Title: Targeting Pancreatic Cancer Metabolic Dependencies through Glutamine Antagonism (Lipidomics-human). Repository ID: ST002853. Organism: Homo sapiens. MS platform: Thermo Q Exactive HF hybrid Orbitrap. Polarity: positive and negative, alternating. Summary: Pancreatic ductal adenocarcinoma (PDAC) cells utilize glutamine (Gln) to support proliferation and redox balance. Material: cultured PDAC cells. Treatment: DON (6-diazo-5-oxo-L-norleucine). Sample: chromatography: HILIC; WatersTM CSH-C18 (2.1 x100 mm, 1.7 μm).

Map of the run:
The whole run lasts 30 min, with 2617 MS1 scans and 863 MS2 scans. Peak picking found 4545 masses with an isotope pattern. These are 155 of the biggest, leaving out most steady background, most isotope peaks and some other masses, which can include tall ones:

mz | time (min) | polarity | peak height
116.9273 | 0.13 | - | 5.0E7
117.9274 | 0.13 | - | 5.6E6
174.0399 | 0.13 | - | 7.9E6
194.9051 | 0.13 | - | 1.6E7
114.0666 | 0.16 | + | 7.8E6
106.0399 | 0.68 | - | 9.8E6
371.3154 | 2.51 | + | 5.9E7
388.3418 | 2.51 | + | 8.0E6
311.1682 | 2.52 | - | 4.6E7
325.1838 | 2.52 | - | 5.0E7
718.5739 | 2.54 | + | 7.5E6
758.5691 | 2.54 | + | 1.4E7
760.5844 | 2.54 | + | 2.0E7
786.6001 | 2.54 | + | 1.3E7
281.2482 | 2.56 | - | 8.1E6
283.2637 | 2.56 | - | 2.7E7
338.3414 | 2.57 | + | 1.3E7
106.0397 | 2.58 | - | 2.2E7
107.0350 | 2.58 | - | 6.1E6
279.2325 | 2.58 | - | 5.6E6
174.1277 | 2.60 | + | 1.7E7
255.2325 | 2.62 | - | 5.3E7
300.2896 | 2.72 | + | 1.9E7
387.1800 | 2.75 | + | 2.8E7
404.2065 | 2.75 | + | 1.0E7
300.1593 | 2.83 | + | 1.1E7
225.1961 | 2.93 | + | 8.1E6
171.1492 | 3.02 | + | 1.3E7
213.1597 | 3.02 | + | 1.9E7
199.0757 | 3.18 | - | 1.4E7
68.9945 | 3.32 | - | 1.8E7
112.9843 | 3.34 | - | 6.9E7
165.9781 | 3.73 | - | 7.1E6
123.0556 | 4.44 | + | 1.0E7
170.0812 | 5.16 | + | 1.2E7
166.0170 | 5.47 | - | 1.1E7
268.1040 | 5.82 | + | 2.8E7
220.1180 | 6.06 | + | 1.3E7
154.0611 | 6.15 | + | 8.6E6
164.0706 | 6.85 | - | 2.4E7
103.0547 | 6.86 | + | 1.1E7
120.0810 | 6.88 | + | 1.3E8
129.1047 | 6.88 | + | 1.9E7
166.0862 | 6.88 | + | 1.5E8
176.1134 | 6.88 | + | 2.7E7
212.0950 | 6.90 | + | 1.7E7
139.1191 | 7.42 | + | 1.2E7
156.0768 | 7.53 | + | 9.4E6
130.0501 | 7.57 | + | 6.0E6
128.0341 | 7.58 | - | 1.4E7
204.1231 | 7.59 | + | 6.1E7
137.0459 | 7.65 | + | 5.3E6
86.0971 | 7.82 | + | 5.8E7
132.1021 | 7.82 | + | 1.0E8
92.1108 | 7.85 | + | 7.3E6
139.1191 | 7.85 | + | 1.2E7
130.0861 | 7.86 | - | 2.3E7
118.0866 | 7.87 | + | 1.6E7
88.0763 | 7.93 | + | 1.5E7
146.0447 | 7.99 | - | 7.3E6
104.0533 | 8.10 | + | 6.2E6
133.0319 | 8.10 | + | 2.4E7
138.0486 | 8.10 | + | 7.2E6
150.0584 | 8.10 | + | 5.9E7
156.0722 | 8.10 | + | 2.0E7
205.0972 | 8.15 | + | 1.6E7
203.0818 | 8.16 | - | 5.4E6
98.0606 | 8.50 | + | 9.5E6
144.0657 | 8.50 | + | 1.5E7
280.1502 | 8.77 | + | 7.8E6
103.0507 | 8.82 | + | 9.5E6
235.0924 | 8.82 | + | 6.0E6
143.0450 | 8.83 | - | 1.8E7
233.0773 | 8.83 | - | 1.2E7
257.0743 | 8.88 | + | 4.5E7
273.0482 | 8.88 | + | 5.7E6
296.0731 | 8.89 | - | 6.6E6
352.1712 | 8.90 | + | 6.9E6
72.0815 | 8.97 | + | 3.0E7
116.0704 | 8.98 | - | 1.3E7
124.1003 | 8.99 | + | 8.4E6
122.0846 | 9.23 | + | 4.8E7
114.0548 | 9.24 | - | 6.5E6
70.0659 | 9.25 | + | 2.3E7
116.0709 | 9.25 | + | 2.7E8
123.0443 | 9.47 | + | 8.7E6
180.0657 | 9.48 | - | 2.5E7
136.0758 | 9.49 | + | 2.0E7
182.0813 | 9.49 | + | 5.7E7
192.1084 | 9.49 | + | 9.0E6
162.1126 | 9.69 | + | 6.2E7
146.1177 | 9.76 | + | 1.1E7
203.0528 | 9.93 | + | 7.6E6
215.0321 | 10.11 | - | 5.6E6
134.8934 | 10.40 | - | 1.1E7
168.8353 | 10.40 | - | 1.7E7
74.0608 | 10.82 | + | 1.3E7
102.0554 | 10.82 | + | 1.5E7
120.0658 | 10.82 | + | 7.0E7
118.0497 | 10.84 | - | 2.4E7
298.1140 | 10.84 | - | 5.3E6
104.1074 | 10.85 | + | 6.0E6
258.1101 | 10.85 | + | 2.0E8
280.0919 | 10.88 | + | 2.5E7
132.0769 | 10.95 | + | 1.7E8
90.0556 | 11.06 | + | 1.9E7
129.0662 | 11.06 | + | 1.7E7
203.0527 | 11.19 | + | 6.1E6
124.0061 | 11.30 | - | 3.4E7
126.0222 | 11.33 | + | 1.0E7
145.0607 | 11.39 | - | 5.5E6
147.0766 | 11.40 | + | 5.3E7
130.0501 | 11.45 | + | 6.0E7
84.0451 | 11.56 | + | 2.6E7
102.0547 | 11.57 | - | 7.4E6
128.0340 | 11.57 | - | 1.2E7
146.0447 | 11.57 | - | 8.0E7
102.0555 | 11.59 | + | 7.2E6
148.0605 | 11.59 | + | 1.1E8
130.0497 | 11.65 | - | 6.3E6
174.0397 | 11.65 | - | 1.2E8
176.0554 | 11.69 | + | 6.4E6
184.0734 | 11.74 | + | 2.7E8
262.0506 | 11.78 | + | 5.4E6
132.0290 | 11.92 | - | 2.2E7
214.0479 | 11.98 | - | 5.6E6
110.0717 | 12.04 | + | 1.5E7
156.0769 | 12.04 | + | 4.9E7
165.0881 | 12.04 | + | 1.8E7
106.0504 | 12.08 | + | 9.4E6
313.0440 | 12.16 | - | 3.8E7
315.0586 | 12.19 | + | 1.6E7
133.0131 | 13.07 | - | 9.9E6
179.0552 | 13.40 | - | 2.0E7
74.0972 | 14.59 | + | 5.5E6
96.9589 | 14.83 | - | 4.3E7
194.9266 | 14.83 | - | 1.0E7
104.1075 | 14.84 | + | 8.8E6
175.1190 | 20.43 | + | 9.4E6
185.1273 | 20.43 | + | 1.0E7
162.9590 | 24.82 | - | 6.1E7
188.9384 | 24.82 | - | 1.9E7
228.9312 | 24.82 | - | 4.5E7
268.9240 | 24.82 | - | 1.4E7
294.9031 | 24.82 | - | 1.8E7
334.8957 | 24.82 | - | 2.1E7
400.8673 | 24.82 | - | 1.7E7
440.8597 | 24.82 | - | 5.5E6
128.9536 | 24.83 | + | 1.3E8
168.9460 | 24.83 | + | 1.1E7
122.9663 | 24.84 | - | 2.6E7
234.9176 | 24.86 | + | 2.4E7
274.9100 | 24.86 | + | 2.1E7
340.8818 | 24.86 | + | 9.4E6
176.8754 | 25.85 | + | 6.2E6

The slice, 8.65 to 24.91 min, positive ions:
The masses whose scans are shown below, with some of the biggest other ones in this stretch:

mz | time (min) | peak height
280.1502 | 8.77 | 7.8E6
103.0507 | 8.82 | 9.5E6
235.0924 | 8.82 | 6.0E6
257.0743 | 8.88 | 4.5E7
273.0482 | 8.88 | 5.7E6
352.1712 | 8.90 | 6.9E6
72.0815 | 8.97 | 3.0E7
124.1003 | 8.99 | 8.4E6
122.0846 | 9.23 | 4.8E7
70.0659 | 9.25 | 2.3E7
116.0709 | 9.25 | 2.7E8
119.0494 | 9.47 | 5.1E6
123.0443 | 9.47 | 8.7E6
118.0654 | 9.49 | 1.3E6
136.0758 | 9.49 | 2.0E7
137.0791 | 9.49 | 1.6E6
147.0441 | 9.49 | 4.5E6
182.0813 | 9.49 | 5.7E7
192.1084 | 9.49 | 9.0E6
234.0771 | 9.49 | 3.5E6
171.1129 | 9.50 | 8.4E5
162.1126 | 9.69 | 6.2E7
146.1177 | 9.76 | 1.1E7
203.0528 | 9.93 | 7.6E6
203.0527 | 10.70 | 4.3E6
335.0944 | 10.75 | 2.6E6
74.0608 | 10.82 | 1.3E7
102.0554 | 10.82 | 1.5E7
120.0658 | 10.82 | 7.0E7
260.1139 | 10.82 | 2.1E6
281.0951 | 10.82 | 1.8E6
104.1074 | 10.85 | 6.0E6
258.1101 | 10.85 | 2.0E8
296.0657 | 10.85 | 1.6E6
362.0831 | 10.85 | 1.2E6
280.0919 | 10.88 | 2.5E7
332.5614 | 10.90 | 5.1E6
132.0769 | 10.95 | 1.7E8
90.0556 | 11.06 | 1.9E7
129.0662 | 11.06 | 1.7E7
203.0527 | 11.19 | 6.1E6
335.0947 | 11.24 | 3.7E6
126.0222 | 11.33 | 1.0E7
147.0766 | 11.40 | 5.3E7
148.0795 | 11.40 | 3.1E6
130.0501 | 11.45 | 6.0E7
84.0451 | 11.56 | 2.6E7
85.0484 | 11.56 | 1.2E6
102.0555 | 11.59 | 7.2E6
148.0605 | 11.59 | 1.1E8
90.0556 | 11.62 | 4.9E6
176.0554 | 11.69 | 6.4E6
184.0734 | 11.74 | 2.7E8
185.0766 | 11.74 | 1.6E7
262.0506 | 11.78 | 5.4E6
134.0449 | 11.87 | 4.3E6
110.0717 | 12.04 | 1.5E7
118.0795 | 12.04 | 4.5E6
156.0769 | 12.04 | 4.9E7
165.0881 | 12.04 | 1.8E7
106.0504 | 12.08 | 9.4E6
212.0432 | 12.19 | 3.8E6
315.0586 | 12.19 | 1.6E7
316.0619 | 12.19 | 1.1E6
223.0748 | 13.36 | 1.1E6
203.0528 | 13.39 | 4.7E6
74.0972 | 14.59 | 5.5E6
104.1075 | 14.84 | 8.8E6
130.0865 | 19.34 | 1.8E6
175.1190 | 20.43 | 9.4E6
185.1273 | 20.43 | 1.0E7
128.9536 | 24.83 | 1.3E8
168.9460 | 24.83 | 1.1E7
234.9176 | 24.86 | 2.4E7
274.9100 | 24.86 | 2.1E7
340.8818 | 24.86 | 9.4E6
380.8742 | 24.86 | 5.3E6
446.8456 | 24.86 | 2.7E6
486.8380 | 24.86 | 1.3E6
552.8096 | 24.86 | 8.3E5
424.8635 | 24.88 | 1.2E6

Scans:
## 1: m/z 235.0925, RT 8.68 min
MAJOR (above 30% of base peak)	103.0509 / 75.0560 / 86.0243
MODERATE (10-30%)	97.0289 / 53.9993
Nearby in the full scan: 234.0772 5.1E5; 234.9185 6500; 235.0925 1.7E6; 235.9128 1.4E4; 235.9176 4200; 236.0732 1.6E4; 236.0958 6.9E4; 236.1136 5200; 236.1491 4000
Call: Ion formula C8H15N2O6+; adduct and structure open. Estimated probability 0.94.
Peak formulas, by exact mass:
75.0560 C2H7N2O+
86.0243 C3H4NO2+
97.0289 C5H5O2+
103.0509 C3H7N2O2+

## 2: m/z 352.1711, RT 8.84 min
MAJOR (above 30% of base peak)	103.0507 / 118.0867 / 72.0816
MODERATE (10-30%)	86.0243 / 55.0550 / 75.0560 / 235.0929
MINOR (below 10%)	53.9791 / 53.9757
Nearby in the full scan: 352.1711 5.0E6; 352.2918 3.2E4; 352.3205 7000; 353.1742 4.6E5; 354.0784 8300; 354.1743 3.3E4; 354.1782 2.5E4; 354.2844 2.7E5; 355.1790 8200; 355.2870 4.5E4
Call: C13H26N3O8+ fits the precursor's mass; [M+H]+ of C13H25N3O8. Structure not assigned.
Peak formulas, by exact mass:
55.0550 C4H7+
72.0816 C4H10N+
75.0560 C2H7N2O+
86.0243 C3H4NO2+
103.0507 C3H7N2O2+
118.0867 C5H12NO2+
235.0929 C8H15N2O6+

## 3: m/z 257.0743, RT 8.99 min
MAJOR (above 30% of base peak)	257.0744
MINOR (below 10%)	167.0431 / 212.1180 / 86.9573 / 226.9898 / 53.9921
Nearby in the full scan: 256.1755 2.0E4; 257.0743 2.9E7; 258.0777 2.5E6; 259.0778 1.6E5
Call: This mass peaks at the same time as that of scan 1, and together they fit one molecule, C8H14N2O6, as [M+H]+ there and [M+Na]+ here. So this ion is probably C8H14N2NaO6+.

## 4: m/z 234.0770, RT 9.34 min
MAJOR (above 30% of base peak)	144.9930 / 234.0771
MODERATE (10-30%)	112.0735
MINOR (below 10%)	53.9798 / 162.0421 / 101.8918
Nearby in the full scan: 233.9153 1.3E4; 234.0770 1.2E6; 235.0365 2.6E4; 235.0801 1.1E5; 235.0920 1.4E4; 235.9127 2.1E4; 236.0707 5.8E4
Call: Tentative composition C7H17NNaO4S+. Estimated probability 0.67.
Possible structures for C7H17NO4S [M+Na]+ (probability):
C[N+](C)(CCO)CCCS(=O)(=O)[O-] 0.22
other 0.78
Peak formulas, by exact mass:
112.0735 C4H11NNaO+
144.9930 C3H6NaO3S+ (loss of C4H11NO)
234.0771 C7H17NNaO4S+ precursor

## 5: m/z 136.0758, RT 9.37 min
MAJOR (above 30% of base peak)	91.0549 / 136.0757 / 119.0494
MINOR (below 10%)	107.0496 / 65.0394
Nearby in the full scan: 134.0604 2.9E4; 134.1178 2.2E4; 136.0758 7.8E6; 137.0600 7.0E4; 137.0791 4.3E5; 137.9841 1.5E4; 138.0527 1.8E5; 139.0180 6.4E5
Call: Ion formula C8H10NO+; adduct and structure open. May be an in-source fragment. Estimated probability 1.00.
Peak formulas, by exact mass:
91.0549 C7H7+ (loss of CH3NO)
107.0496 C7H7O+ (loss of CH3N)
119.0494 C8H7O+ (loss of NH3)
136.0757 C8H10NO+ precursor

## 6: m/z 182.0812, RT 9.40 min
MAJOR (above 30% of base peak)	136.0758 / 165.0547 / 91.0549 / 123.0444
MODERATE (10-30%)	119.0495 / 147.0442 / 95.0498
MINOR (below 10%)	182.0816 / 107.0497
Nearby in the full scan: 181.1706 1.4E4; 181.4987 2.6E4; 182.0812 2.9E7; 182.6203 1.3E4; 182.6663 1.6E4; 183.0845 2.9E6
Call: Putatively Tyrosine (C9H11NO3, [M+H]+): NC(Cc1ccc(O)cc1)C(=O)O Regioisomers cannot be ruled out by MS2.
Peak formulas, by exact mass:
91.0549 C7H7+ (loss of C2H5NO3)
95.0498 C6H7O+ (loss of C3H5NO2)
107.0497 C7H7O+ (loss of C2H5NO2)
119.0495 C8H7O+ (loss of CH5NO2)
123.0444 C7H7O2+ (loss of C2H5NO)
136.0758 C8H10NO+ (loss of CH2O2)
147.0442 C9H7O2+ (loss of H2O + NH3)
165.0547 C9H9O3+ (loss of NH3)
182.0816 C9H12NO3+ precursor

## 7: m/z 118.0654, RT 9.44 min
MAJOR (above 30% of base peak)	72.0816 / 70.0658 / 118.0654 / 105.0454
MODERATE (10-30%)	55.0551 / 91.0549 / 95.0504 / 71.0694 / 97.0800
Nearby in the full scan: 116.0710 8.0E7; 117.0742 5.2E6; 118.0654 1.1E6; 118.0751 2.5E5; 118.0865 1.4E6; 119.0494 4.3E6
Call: Ion formula C8H8N+; adduct and structure open. This ion alone may not settle the call. The spectrum may be mixed.

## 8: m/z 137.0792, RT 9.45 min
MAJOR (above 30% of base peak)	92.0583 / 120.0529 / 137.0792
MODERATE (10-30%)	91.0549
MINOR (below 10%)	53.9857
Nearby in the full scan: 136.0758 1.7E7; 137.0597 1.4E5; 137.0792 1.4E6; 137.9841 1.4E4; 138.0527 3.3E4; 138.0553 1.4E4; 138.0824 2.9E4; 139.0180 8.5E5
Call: Ion formula C8H10NO+; adduct and structure open. What was isolated is the M+1 isotope of that ion.

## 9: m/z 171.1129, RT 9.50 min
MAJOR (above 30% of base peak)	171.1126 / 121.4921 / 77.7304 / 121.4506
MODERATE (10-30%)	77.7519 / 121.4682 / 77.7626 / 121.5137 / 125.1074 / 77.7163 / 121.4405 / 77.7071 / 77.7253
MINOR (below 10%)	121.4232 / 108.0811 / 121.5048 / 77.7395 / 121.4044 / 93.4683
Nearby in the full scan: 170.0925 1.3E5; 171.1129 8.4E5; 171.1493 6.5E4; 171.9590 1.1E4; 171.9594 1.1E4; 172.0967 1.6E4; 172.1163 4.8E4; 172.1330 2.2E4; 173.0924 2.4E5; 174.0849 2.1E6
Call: C8H15N2O2+; most likely C8H14N2O2 as [M+H]+. No structure assigned. Some main peaks are unassigned, so the spectrum may be mixed.

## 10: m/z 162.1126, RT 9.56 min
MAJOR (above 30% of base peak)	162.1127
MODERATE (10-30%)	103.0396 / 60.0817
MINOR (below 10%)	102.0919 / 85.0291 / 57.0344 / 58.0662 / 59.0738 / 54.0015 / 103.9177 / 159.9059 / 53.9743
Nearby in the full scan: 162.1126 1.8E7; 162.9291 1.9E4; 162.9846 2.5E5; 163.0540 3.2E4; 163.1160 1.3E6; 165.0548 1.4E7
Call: Ion formula C7H16NO3+; adduct and structure open. Estimated probability 1.00.
Peak formulas, by exact mass:
57.0344 C3H5O+
58.0662 C3H8N+
60.0817 C3H10N+
85.0291 C4H5O2+
102.0919 C5H12NO+ (loss of C2H4O2)
103.0396 C4H7O3+ (loss of C3H9N)
162.1127 C7H16NO3+ precursor

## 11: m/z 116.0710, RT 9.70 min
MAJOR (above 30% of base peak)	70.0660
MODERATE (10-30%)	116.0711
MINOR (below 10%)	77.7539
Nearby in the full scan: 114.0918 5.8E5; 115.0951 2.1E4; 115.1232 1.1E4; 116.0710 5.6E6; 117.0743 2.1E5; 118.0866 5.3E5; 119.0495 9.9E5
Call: Tentative composition C5H10NO2+. Estimated probability 0.79. Class: Carboxylic acids and derivatives. A better scan would help confirm this.
Possible structures for C5H9NO2 [M+H]+ (probability):
Proline, O=C(O)C1CCCN1 0.23
other 0.77
Peak formulas, by exact mass:
70.0660 C4H8N+ (loss of CH2O2)
116.0711 C5H10NO2+ precursor

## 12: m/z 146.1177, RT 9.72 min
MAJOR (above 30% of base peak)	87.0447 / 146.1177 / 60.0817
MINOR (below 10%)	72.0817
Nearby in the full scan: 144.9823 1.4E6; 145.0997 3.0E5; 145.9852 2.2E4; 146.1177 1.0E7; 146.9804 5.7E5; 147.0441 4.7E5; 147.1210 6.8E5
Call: Ion formula C7H16NO2+; adduct and structure open. Estimated probability 1.00.
Peak formulas, by exact mass:
60.0817 C3H10N+ (loss of C4H6O2)
87.0447 C4H7O2+ (loss of C3H9N)
146.1177 C7H16NO2+ precursor

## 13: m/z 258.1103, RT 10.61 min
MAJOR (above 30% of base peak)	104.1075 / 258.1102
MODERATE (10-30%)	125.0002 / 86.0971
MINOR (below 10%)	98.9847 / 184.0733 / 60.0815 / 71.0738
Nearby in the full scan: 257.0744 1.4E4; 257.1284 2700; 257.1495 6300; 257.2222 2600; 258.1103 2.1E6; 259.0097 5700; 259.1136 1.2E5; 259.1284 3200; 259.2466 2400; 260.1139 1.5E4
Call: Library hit: Glycero-3-phosphocholine; C8H20NO6P; [M+H]+; C[N+](C)(C)CCOP(=O)([O-])OCC(O)CO.
Peak formulas, by exact mass:
60.0815 C3H10N+
86.0971 C5H12N+
98.9847 H4O4P+
104.1075 C5H14NO+
125.0002 C2H6O4P+
184.0733 C5H15NO4P+ (loss of C3H6O2)
258.1102 C8H21NO6P+ precursor

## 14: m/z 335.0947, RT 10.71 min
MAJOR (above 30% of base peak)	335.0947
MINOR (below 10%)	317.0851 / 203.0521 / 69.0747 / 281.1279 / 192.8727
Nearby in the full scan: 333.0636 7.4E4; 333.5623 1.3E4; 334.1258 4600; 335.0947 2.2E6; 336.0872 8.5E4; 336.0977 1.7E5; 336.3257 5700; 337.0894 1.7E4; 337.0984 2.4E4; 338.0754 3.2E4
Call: Tentative composition C11H20NaO10+.

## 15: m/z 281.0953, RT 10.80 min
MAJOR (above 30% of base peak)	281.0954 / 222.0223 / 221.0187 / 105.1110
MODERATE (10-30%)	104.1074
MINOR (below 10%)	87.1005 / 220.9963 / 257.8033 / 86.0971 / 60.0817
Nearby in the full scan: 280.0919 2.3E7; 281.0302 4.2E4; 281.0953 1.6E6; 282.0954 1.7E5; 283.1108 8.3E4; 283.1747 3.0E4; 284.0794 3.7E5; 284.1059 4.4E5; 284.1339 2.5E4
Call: Ion formula C8H20NNaO6P+; adduct and structure open. What was isolated is the M+1 isotope of that ion.

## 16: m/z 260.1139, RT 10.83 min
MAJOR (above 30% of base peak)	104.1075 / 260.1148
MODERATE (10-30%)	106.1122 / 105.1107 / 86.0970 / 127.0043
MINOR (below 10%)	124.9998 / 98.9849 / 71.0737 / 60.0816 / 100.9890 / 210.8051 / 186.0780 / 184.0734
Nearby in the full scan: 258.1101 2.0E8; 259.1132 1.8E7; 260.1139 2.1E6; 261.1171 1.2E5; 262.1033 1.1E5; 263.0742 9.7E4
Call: Formula candidates: C12H22NOS2+ 0.13; C11H18NO6+ 0.12. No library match.

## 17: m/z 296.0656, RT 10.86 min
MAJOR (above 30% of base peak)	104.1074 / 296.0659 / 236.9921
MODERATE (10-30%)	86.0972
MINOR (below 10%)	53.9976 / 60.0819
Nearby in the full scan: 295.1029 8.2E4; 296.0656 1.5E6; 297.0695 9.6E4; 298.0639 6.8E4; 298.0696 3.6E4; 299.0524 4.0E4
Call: This mass peaks at the same time as that of scan 13, and the two masses fit one molecule, C8H20NO6P, as [M+H]+ there and [M+K]+ here. Likely Glycero-3-phosphocholine, C[N+](C)(C)CCOP(=O)([O-])OCC(O)CO (C8H20NO6P, [M+K]+). Estimated probability 0.87.
Possible structures for C8H20NO6P [M+K]+ (probability):
Glycero-3-phosphocholine, C[N+](C)(C)CCOP(=O)([O-])OCC(O)CO 0.87
other 0.13
Peak formulas, by exact mass:
53.9976 C2NO+
60.0819 C3H10N+ protonated trimethylamine
86.0972 C5H12N+
104.1074 C5H14NO+ choline
296.0659 C8H20KNO6P+ precursor

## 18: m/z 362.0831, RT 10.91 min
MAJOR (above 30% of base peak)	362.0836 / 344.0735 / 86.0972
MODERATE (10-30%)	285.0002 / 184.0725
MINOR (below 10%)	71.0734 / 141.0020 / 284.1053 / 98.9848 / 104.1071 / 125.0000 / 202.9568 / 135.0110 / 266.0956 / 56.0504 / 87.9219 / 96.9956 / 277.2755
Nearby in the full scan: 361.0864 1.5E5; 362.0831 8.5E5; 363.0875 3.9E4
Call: Mass differences fit H2O to 344.0735. No confident formula. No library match.

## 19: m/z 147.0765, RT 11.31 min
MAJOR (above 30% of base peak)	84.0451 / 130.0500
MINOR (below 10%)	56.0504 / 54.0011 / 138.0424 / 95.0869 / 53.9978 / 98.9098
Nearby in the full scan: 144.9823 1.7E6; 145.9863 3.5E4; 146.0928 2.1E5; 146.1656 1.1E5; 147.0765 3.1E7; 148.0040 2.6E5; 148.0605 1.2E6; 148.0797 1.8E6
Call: Likely Glutamine, NC(=O)CCC(N)C(=O)O (C5H10N2O3, [M+H]+). Estimated probability 0.89. Class: Carboxylic acids and derivatives.
Possible structures for C5H10N2O3 [M+H]+ (probability):
Glutamine, NC(=O)CCC(N)C(=O)O 0.89
other 0.11
Peak formulas, by exact mass:
53.9978 C2NO+
56.0504 C3H6N+ (loss of C2H5NO3)
84.0451 C4H6NO+ (loss of CH5NO2)
130.0500 C5H8NO3+ (loss of NH3)

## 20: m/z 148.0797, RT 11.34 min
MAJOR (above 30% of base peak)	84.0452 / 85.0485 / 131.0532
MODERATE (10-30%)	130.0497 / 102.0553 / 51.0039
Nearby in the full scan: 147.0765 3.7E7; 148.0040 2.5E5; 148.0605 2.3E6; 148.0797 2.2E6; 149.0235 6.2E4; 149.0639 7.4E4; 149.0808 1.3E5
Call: Likely Glutamine, NC(=O)CCC(N)C(=O)O (C5H10N2O3, [M+H]+). Estimated probability 0.85. Class: Carboxylic acids and derivatives. What was isolated is the M+1 isotope of that ion. The spectrum may be mixed.

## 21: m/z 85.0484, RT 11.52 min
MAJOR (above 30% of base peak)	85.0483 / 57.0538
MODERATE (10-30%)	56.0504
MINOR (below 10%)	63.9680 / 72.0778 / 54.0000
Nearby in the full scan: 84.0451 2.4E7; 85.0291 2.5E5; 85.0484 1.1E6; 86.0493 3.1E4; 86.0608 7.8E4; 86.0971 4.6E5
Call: Mass differences fit CO to 57.0538. No confident formula. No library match.

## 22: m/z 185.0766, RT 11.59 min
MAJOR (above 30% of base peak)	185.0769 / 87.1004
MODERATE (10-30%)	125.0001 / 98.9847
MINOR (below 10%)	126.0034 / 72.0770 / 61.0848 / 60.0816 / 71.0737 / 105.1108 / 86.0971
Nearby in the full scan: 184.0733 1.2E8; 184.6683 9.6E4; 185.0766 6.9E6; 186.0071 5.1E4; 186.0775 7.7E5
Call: Mass differences fit C3H9N to 126.0034, H3PO4 to 87.1004. No confident formula. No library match.

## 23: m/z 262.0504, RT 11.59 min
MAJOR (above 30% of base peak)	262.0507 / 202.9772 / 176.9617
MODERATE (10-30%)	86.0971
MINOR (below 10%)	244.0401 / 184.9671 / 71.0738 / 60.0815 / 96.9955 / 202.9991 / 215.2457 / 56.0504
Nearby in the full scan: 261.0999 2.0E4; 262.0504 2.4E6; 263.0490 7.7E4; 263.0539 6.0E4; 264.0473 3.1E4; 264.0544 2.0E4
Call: Mass differences fit H2O to 244.0401, C3H9N to 202.9772. Formula candidates: C6H17NO6PS+ 0.26; C11H13NNaO3S+ 0.08. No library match.

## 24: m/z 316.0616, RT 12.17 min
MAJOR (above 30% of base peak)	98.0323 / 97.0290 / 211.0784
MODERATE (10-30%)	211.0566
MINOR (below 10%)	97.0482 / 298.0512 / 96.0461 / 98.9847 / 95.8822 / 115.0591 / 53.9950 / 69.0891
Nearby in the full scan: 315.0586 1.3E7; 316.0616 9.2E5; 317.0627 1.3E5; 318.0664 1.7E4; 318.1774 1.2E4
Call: Tentative composition C8H16N2O9P+. What was isolated is the M+1 isotope of that ion.

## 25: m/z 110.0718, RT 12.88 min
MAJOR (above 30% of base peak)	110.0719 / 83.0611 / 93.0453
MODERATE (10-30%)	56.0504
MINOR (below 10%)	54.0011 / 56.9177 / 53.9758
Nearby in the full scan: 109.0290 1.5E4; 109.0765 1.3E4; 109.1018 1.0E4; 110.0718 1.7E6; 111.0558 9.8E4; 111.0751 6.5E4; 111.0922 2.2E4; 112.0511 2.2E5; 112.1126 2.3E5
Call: C5H8N3+; most likely C5H7N3 as [M+H]+. No structure assigned. Estimated probability 0.90.
Peak formulas, by exact mass:
56.0504 C3H6N+ (loss of C2H2N2)
83.0611 C4H7N2+ (loss of HCN)
93.0453 C5H5N2+ (loss of NH3)
110.0719 C5H8N3+ precursor

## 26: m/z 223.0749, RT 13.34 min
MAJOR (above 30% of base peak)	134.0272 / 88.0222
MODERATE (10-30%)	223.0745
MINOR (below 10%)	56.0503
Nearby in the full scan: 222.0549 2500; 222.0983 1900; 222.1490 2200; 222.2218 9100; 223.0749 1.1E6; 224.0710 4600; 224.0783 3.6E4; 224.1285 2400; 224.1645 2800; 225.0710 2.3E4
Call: Likely Cystathionine, NC(CCSCC(N)C(=O)O)C(=O)O (C7H14N2O4S, [M+H]+). Estimated probability 0.89. Class: Carboxylic acids and derivatives.
Possible structures for C7H14N2O4S [M+H]+ (probability):
Cystathionine, NC(CCSCC(N)C(=O)O)C(=O)O 0.89
other 0.11
Peak formulas, by exact mass:
56.0503 C3H6N+
88.0222 C3H6NS+
134.0272 C4H8NO2S+ (loss of C3H7NO2)
223.0745 C7H15N2O4S+ precursor

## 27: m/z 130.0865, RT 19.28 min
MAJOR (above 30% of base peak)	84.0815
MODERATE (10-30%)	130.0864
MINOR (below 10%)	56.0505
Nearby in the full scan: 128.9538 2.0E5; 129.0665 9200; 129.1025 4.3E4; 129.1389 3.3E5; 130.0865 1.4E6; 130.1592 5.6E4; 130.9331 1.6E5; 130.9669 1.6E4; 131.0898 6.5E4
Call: [M+H]+ of C6H11NO2; best candidate, uncertain: Pipecolic acid, O=C(O)C1CCCCN1. Estimated probability 0.67. Class: Carboxylic acids and derivatives.
Possible structures for C6H11NO2 [M+H]+ (probability):
Pipecolic acid, O=C(O)C1CCCCN1 0.67
other 0.33
Peak formulas, by exact mass:
56.0505 C3H6N+ (loss of C3H6O2)
84.0815 C5H10N+ (loss of CH2O2)
130.0864 C6H12NO2+ precursor

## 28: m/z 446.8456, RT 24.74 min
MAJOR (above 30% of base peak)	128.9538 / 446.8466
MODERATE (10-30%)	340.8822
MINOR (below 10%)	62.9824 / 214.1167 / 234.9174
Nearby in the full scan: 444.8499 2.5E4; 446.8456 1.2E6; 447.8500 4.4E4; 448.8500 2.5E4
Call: Reads as inorganic or metal-containing ion. Estimated probability 0.80.

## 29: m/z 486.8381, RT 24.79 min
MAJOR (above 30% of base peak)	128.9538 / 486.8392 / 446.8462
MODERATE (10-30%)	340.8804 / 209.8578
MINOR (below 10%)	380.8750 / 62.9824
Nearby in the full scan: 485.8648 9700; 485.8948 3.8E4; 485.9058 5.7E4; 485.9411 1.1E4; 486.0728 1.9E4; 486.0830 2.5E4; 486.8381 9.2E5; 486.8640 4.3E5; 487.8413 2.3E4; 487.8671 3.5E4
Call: Reads as inorganic or metal-containing ion. Estimated probability 0.80.

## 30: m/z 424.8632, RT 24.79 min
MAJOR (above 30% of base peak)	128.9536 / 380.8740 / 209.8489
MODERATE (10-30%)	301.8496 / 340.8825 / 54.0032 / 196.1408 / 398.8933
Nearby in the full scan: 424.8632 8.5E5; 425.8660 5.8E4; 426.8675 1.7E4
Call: Reads as inorganic or metal-containing ion. Estimated probability 0.80.

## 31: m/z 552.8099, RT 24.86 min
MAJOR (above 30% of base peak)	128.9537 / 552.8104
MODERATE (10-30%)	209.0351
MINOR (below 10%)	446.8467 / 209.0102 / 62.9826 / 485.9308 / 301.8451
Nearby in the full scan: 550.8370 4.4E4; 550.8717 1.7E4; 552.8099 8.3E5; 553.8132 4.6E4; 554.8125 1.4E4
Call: Reads as inorganic or metal-containing ion. Estimated probability 0.80.

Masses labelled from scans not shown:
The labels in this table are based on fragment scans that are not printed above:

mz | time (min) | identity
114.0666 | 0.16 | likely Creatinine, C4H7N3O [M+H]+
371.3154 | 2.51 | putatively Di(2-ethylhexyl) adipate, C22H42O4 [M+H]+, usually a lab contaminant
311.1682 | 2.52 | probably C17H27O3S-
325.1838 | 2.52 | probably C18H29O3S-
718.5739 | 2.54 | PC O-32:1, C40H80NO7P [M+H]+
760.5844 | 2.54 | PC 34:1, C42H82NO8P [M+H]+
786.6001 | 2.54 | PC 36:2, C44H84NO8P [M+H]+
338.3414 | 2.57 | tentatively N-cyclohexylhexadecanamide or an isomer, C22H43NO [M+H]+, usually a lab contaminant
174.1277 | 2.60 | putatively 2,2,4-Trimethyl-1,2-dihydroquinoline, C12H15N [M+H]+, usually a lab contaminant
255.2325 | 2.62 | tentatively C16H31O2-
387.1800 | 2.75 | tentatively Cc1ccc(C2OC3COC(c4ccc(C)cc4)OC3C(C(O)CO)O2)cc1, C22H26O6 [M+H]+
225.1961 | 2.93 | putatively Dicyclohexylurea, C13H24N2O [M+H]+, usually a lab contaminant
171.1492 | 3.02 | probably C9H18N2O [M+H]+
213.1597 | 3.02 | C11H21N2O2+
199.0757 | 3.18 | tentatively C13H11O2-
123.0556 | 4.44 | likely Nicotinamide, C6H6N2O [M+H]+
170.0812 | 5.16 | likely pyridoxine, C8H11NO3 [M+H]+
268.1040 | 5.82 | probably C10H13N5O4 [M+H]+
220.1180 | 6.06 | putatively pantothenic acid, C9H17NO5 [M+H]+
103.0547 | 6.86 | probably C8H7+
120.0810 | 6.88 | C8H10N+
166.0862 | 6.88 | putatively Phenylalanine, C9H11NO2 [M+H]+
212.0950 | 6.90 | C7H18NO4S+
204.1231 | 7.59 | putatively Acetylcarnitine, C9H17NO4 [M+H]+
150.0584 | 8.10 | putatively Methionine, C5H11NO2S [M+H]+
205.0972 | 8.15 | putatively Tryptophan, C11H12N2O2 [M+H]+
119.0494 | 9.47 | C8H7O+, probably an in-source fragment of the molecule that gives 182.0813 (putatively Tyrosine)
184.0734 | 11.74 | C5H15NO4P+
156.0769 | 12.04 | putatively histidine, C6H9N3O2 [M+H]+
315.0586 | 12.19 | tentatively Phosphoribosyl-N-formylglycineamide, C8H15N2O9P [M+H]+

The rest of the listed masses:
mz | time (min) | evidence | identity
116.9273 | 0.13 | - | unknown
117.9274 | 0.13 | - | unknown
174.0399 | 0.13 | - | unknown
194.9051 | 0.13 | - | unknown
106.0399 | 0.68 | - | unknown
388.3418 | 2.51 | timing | probably [M+NH4]+ of the molecule that gives 371.3154 (putatively Di(2-ethylhexyl) adipate), usually a lab contaminant
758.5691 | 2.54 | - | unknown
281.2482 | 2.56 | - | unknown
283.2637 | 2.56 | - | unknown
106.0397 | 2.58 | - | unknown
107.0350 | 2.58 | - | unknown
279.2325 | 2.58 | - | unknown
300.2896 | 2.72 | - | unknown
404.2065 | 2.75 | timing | probably [M+NH4]+ of the molecule that gives 387.1800 (C22H26O6)
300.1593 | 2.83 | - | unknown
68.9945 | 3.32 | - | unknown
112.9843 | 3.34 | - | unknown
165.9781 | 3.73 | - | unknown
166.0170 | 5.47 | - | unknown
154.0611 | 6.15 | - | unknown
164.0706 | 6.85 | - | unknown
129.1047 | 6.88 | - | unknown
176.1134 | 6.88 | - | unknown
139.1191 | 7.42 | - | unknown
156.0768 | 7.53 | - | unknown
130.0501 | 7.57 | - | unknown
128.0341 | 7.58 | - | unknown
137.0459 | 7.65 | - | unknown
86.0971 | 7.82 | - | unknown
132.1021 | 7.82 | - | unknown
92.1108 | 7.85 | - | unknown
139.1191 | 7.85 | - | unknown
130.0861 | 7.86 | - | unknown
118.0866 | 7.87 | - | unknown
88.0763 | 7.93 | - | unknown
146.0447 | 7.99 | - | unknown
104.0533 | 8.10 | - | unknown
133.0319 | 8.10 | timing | probably [M+H-NH3]+ of the molecule that gives 150.0584 (putatively Methionine)
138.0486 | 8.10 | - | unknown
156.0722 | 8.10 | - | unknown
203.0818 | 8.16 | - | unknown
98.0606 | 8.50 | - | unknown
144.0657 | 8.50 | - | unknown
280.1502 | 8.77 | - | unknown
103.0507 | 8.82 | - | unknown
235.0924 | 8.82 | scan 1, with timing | probably [M+H]+ of the molecule that gives 257.0743 (tentatively C8H14N2O6)
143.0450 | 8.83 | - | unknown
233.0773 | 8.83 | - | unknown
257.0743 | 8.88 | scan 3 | tentatively C8H14N2NaO6+, which with 235.0924 and 273.0482 fits [M+Na]+ of C8H14N2O6
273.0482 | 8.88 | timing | probably [M+K]+ of the molecule that gives 257.0743 (tentatively C8H14N2O6)
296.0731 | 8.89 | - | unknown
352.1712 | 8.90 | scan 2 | probably C13H25N3O8 [M+H]+
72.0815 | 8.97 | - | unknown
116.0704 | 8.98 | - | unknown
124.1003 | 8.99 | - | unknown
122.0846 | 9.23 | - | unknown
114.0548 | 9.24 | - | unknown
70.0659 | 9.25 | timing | probably an in-source fragment of the molecule that gives 116.0709 (tentatively C5H10NO2+)
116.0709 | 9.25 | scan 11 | tentatively C5H10NO2+
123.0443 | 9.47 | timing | probably an in-source fragment of the molecule that gives 182.0813 (putatively Tyrosine)
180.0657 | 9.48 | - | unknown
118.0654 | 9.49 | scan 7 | probably C8H8N+ (the spectrum may be mixed)
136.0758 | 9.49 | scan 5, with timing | C8H10NO+, probably an in-source fragment of the molecule that gives 182.0813 (putatively Tyrosine)
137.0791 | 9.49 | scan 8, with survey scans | probably an isotope peak of 136.0758
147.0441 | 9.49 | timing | probably an in-source fragment of the molecule that gives 182.0813 (putatively Tyrosine)
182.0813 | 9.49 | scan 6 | putatively Tyrosine, C9H11NO3 [M+H]+
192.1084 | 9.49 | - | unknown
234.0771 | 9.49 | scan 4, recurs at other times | tentatively C7H17NNaO4S+ (perhaps background, or a peak's tail)
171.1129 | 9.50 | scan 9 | probably C8H14N2O2 [M+H]+ (the spectrum may be mixed)
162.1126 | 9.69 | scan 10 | C7H16NO3+
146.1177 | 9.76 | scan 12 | C7H16NO2+
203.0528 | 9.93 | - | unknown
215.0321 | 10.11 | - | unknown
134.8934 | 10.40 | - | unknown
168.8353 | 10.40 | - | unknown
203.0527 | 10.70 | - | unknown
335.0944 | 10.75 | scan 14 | tentatively C11H20NaO10+
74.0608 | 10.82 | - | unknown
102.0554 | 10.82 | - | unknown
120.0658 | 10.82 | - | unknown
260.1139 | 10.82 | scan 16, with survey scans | probably an isotope peak of 258.1101
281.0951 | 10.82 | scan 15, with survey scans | probably an isotope peak of 280.0919
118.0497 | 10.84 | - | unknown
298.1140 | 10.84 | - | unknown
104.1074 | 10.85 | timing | probably an in-source fragment of the molecule that gives 258.1101 (putatively Glycero-3-phosphocholine)
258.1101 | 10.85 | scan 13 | putatively Glycero-3-phosphocholine, C8H20NO6P [M+H]+
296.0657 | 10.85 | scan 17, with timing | probably [M+K]+ of the molecule that gives 258.1101 (putatively Glycero-3-phosphocholine)
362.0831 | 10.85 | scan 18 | unknown
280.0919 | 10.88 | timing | probably [M+Na]+ of the molecule that gives 258.1101 (putatively Glycero-3-phosphocholine)
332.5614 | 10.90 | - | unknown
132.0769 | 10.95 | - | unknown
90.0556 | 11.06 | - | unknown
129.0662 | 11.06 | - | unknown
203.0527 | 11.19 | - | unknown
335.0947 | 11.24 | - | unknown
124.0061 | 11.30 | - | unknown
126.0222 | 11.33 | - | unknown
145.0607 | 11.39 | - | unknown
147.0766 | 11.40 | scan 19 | likely Glutamine, C5H10N2O3 [M+H]+
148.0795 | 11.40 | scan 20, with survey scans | probably an isotope peak of 147.0766
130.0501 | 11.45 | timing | probably [M+H-NH3]+ of the molecule that gives 147.0766 (likely Glutamine)
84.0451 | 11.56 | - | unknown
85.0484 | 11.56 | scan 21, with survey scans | probably an isotope peak of 84.0451
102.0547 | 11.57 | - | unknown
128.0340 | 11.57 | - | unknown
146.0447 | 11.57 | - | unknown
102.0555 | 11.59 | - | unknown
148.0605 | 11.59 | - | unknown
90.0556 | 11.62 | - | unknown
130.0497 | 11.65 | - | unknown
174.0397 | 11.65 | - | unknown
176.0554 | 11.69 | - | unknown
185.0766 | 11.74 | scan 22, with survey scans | probably an isotope peak of 184.0734
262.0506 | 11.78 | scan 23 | unknown
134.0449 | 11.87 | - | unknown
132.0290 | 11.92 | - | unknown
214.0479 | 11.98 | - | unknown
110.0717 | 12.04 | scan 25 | probably C5H7N3 [M+H]+
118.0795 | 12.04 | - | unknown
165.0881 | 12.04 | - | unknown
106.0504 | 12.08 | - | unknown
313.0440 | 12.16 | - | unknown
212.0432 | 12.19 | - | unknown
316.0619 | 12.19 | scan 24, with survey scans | probably an isotope peak of 315.0586
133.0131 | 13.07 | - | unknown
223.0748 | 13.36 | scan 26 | likely Cystathionine, C7H14N2O4S [M+H]+
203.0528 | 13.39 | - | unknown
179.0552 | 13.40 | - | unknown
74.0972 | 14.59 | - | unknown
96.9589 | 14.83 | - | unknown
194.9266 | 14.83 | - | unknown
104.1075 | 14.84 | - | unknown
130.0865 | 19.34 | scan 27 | tentatively Pipecolic acid, C6H11NO2 [M+H]+
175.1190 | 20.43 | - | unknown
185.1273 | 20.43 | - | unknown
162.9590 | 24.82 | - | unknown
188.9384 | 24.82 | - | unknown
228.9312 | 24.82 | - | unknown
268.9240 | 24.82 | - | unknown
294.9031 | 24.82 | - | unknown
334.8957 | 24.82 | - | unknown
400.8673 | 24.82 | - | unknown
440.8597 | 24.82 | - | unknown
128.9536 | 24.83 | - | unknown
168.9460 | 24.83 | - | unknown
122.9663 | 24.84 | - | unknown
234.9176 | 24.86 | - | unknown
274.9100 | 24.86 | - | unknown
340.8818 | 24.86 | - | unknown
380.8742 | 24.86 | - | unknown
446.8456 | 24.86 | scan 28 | probably an inorganic or metal-containing ion
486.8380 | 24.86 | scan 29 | probably an inorganic or metal-containing ion
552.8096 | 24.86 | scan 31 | probably an inorganic or metal-containing ion
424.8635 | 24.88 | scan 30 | probably an inorganic or metal-containing ion
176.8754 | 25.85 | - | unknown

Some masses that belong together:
- At 2.51 min, 2 masses probably come from one molecule, putatively Di(2-ethylhexyl) adipate (C22H42O4), usually a lab contaminant: 371.3154 [M+H]+ and 388.3418 [M+NH4]+.
- At 2.75 min, 2 masses probably come from one molecule, tentatively Cc1ccc(C2OC3COC(c4ccc(C)cc4)OC3C(C(O)CO)O2)cc1 (C22H26O6): 387.1800 [M+H]+ and 404.2065 [M+NH4]+.
- At 8.10 min, 2 masses probably come from one molecule, putatively Methionine (C5H11NO2S): 150.0584 [M+H]+ and 133.0319 [M+H-NH3]+.
- At 8.88 min, 3 masses probably come from one molecule, C8H14N2O6: 257.0743 [M+Na]+, 235.0924 [M+H]+ and 273.0482 [M+K]+.
- At 9.49 min, 5 masses probably come from one molecule, putatively Tyrosine (C9H11NO3): 182.0813 [M+H]+, 119.0494 fragment, 123.0443 fragment, 136.0758 fragment and 147.0441 fragment.
- At 10.85 min, 4 masses probably come from one molecule, putatively Glycero-3-phosphocholine (C8H20NO6P): 258.1101 [M+H]+, 280.0919 [M+Na]+, 296.0657 [M+K]+ and 104.1074 fragment.
- At 11.40 min, 2 masses probably come from one molecule, likely Glutamine (C5H10N2O3): 147.0766 [M+H]+ and 130.0501 [M+H-NH3]+.